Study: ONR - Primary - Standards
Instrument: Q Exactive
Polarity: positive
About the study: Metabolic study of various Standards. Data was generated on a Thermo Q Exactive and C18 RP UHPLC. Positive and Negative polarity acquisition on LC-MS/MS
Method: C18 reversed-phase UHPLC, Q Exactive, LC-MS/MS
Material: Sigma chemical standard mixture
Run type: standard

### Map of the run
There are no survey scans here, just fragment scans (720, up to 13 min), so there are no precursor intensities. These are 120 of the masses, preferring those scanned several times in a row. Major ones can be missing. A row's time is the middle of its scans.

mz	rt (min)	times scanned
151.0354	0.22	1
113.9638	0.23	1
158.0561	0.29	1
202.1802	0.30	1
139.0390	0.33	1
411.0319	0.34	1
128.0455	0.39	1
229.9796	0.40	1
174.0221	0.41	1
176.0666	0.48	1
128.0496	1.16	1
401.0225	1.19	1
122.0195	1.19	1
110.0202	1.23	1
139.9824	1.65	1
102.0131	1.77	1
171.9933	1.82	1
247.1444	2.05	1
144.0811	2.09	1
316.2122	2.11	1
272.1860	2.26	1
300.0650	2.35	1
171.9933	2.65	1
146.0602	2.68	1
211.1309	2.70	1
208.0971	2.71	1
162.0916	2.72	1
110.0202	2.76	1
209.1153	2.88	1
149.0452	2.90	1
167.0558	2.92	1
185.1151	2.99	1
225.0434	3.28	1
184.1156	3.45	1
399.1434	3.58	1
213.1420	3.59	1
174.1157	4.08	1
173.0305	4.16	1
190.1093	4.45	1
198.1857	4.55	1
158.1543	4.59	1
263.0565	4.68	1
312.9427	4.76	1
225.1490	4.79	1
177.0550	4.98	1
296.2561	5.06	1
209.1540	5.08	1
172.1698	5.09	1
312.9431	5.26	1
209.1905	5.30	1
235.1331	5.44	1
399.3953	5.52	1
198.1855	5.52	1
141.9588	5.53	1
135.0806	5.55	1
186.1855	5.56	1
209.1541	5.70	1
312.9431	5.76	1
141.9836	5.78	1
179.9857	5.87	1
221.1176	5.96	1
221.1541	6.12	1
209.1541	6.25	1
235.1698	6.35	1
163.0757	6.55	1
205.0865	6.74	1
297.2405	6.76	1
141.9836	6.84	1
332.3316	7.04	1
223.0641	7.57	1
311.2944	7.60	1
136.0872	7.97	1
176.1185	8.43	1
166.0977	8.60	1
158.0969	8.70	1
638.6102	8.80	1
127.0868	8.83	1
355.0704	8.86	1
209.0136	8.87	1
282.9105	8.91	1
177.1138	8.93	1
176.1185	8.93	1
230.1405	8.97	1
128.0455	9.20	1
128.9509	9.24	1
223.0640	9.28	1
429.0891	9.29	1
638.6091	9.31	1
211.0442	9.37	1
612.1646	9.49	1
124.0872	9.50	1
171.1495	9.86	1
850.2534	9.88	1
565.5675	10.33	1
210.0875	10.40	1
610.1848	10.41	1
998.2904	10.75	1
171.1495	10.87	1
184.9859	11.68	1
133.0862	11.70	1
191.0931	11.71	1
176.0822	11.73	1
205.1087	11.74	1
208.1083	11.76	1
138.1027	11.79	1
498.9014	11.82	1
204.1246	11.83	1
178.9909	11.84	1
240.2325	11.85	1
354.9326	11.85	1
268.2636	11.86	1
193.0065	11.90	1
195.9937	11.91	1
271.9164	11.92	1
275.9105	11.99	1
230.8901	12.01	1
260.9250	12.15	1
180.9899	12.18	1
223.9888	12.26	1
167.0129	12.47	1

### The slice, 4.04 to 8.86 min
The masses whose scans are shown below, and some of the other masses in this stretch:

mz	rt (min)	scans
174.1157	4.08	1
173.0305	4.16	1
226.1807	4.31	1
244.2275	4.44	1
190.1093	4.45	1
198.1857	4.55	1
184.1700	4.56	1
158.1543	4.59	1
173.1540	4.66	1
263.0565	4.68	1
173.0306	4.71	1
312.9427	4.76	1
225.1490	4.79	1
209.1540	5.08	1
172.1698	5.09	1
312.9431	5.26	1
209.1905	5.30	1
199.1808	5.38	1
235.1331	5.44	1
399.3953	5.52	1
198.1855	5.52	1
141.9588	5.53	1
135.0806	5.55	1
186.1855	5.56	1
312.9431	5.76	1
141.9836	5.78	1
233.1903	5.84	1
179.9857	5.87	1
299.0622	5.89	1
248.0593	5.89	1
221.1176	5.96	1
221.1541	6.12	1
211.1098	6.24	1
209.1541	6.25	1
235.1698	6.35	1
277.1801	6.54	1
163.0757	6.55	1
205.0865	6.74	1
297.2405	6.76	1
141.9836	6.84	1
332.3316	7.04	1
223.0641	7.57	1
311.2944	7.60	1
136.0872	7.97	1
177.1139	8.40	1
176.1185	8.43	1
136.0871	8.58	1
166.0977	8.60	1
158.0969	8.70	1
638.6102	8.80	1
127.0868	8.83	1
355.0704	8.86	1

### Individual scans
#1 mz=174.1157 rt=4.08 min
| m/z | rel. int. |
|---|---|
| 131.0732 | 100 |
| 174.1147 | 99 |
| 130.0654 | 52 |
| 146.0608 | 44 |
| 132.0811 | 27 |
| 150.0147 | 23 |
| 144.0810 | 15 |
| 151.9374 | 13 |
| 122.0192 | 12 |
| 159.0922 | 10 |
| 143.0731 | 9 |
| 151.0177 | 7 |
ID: Formula: undetermined. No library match.

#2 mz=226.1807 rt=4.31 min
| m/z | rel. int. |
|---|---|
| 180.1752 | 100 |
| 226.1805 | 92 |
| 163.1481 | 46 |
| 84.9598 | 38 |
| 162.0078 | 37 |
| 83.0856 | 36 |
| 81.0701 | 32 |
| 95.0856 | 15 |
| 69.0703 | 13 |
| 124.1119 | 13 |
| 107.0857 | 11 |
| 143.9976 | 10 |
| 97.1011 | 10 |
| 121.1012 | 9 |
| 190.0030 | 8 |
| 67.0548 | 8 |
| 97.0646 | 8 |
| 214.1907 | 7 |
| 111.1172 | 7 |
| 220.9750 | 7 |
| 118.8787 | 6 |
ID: Ion formula C13H24NO2+; adduct and structure open. Estimated probability 1.00.

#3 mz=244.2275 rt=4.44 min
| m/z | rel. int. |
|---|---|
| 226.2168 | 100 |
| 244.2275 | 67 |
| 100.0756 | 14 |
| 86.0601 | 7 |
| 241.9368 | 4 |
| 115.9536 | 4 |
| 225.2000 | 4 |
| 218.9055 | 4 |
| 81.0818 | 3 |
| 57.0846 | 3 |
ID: Ion C14H30NO2+, likely [M+H]+ of C14H29NO2; structure open. Estimated probability 0.93.

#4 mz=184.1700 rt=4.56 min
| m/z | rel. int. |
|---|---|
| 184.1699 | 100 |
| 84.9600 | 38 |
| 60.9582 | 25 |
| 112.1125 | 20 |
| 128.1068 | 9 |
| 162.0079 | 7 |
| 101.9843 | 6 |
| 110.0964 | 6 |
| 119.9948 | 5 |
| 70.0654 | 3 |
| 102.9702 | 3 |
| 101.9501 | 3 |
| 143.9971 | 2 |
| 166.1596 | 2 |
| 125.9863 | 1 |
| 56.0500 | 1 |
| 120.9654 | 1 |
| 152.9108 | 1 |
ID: Precursor loses C4H8 to 128.1068. Ion C11H22NO+, likely [M+H]+ of C11H21NO; structure open.

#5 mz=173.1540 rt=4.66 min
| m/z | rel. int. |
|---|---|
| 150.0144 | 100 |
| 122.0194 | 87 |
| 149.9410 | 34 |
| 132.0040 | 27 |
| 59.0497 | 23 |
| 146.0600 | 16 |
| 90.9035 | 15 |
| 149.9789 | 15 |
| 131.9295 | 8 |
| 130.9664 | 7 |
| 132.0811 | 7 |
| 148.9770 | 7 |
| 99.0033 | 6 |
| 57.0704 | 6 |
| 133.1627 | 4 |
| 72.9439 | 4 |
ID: Ion formula C10H21O2+; adduct and structure open. Much of the strong signal is not assigned to this ion.

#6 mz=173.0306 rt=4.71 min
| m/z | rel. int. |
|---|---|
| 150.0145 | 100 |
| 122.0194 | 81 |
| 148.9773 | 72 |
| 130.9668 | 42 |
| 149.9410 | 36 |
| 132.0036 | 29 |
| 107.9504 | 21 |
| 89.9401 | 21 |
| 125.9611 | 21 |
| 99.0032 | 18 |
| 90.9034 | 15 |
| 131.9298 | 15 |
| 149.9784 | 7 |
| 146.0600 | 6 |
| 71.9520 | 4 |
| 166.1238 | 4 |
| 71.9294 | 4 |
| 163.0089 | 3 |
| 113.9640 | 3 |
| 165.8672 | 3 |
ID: Reads as inorganic or metal-containing ion. Estimated probability 0.80.

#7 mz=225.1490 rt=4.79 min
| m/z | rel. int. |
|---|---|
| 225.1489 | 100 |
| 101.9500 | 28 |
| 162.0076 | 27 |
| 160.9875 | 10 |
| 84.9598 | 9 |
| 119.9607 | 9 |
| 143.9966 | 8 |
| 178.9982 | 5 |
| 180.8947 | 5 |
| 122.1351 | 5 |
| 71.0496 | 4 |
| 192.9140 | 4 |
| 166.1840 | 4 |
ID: Tentative composition C13H21O3+. This spectrum alone may not be enough to confirm it.

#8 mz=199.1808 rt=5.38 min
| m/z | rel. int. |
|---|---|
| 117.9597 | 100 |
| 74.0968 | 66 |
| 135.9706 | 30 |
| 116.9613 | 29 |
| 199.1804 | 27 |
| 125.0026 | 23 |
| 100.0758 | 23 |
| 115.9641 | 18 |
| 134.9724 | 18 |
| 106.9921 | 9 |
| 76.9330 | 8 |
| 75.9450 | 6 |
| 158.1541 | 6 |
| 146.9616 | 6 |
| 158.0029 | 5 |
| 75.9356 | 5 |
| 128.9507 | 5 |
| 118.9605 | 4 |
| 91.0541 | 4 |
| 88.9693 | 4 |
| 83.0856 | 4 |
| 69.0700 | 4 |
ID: Tentative composition C11H23N2O+. Much of the strong signal is not assigned to this ion.

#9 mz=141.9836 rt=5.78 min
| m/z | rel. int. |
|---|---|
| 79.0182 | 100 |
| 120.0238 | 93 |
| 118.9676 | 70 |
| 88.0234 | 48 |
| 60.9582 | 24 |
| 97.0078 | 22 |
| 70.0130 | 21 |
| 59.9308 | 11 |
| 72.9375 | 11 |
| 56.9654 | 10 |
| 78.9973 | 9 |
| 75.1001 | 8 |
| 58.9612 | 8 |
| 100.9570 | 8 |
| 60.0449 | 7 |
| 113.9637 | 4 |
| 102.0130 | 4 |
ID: Formula: undetermined. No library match.

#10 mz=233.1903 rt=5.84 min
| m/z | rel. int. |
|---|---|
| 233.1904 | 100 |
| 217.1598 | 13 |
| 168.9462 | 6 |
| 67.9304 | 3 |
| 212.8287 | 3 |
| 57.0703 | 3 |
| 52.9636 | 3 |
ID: Tentative composition C16H25O+. Estimated probability 0.60.

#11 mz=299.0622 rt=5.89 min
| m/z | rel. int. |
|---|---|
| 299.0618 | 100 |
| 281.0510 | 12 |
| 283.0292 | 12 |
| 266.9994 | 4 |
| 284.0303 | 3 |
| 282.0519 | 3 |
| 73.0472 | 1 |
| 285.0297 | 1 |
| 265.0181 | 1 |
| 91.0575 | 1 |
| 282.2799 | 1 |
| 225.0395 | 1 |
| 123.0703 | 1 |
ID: Reads as metal adduct ion. Estimated probability 0.75.

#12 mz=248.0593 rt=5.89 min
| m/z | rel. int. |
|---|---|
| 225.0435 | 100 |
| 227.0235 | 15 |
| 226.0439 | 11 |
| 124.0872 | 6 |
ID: Reads as siloxane background ion. Estimated probability 0.95.

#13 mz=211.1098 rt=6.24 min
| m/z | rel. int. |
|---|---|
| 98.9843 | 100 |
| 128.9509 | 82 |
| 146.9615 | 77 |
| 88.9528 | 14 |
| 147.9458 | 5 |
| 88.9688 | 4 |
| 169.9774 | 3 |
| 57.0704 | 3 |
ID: Ion C8H20O4P+, likely [M+H]+ of C8H19O4P; structure open. Much of the strong signal is not assigned to this ion.

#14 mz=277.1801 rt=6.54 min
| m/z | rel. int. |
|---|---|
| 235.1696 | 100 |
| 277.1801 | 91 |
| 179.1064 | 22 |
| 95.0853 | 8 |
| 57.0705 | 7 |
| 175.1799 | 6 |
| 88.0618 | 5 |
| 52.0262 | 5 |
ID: Precursor loses C2H2O to 235.1696. Tentatively (2,6-ditert-butyl-4-formylphenyl) acetate, CC(=O)Oc1c(C(C)(C)C)cc(C=O)cc1C(C)(C)C or a related isomer (C17H24O3, [M+H]+). Estimated probability 0.50.
Ranked candidates for C17H24O3 [M+H]+:
  (2,6-ditert-butyl-4-formylphenyl) acetate, CC(=O)Oc1c(C(C)(C)C)cc(C=O)cc1C(C)(C)C 33%
  (2,4-ditert-butyl-6-formylphenyl) acetate, CC(=O)Oc1c(C=O)cc(C(C)(C)C)cc1C(C)(C)C 5%
  (3,6-ditert-butyl-2-formylphenyl) acetate, CC(=O)Oc1c(C(C)(C)C)ccc(C(C)(C)C)c1C=O 3%
  CC(=O)OC=C1C=C(C(C)(C)C)C(=O)C(C(C)(C)C)=C1 3%
  not listed 56%

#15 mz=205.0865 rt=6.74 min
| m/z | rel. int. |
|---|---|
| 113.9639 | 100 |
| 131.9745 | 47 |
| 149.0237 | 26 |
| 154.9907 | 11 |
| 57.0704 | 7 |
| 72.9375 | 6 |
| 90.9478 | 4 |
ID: Precursor loses C4H8 to 149.0237. Tentative composition C12H13O3+. This spectrum alone may not be enough to confirm it. Much of the strong signal is not assigned to this ion.

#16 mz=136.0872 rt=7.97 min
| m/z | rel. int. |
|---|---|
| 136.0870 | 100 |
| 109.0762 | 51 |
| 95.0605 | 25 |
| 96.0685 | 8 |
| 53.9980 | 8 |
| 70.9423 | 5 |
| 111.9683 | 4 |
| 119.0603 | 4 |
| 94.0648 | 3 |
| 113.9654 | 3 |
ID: Ion formula C7H10N3+; adduct and structure open. Estimated probability 1.00.

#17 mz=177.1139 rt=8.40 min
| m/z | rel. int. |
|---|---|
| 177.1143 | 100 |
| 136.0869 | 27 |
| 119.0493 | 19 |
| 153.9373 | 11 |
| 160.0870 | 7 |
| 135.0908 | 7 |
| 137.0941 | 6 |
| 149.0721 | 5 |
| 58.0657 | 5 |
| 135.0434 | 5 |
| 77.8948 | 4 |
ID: Ion formula C9H13N4+; adduct and structure open. Estimated probability 0.99.

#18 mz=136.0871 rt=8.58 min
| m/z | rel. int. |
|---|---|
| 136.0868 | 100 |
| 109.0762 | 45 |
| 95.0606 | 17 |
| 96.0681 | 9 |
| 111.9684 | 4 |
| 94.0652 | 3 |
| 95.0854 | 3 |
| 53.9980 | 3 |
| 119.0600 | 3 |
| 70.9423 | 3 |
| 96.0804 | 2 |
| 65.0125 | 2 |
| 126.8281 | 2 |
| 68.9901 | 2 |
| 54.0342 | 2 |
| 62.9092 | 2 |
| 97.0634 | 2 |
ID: Ion formula C7H10N3+; adduct and structure open. Estimated probability 1.00.

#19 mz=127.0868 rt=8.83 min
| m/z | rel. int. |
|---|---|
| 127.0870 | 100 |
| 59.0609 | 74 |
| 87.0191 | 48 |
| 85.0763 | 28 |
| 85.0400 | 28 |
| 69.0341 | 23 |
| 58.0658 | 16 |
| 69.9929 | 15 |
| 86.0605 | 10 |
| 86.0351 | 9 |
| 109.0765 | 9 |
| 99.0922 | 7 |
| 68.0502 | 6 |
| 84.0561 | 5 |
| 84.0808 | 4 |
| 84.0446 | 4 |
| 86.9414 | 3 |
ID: Ion C6H11N2O+, likely [M+H]+ of C6H10N2O; structure open. Estimated probability 0.93.
Ranked candidates for C6H10N2O [M+H]+:
  2,4-dimethyl-4,5-dihydro-1H-pyrimidin-6-one, CC1=NC(C)CC(=O)N1 50%
  not listed 50%

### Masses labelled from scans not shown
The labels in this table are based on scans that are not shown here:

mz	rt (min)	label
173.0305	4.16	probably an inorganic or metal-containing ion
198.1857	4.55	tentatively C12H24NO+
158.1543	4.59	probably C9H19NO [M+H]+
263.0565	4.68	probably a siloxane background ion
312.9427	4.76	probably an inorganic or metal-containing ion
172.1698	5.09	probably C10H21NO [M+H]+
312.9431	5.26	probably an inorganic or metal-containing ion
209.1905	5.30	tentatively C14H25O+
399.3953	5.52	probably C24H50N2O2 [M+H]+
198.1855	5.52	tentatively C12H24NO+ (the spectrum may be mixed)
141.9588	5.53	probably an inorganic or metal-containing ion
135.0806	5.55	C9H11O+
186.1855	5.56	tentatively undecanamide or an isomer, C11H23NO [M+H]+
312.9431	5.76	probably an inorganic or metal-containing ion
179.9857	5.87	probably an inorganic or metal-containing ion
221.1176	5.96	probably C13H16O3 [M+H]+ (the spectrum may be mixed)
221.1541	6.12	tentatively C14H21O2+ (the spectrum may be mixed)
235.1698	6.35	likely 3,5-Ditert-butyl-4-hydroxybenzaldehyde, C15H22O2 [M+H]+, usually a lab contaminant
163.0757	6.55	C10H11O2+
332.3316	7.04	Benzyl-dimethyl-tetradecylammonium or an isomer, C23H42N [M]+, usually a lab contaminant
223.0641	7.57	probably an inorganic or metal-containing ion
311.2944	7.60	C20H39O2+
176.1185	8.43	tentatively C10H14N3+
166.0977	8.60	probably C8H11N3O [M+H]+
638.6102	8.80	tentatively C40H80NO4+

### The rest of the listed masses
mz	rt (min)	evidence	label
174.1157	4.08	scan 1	not assigned
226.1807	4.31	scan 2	C13H24NO2+
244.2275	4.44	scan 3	probably C14H29NO2 [M+H]+
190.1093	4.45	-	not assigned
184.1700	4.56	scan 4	probably C11H21NO [M+H]+
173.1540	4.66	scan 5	probably C10H21O2+ (the spectrum may be mixed)
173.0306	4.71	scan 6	probably an inorganic or metal-containing ion
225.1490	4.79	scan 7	tentatively C13H21O3+
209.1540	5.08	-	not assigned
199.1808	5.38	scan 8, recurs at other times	tentatively C11H23N2O+ (the spectrum may be mixed) (perhaps background, or a peak's tail)
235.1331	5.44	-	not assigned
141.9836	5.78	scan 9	not assigned
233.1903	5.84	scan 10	tentatively C16H25O+
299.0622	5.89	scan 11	probably a metal adduct ion
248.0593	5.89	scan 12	probably a siloxane background ion
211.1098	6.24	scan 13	probably C8H19O4P [M+H]+ (the spectrum may be mixed)
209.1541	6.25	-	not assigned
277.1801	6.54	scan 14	tentatively (2,6-ditert-butyl-4-formylphenyl) acetate or an isomer, C17H24O3 [M+H]+, usually a lab contaminant
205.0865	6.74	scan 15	tentatively C12H13O3+ (the spectrum may be mixed)
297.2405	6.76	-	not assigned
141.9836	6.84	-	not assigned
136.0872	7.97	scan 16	C7H10N3+
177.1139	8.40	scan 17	C9H13N4+
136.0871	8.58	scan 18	C7H10N3+
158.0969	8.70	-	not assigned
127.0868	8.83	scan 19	probably C6H10N2O [M+H]+
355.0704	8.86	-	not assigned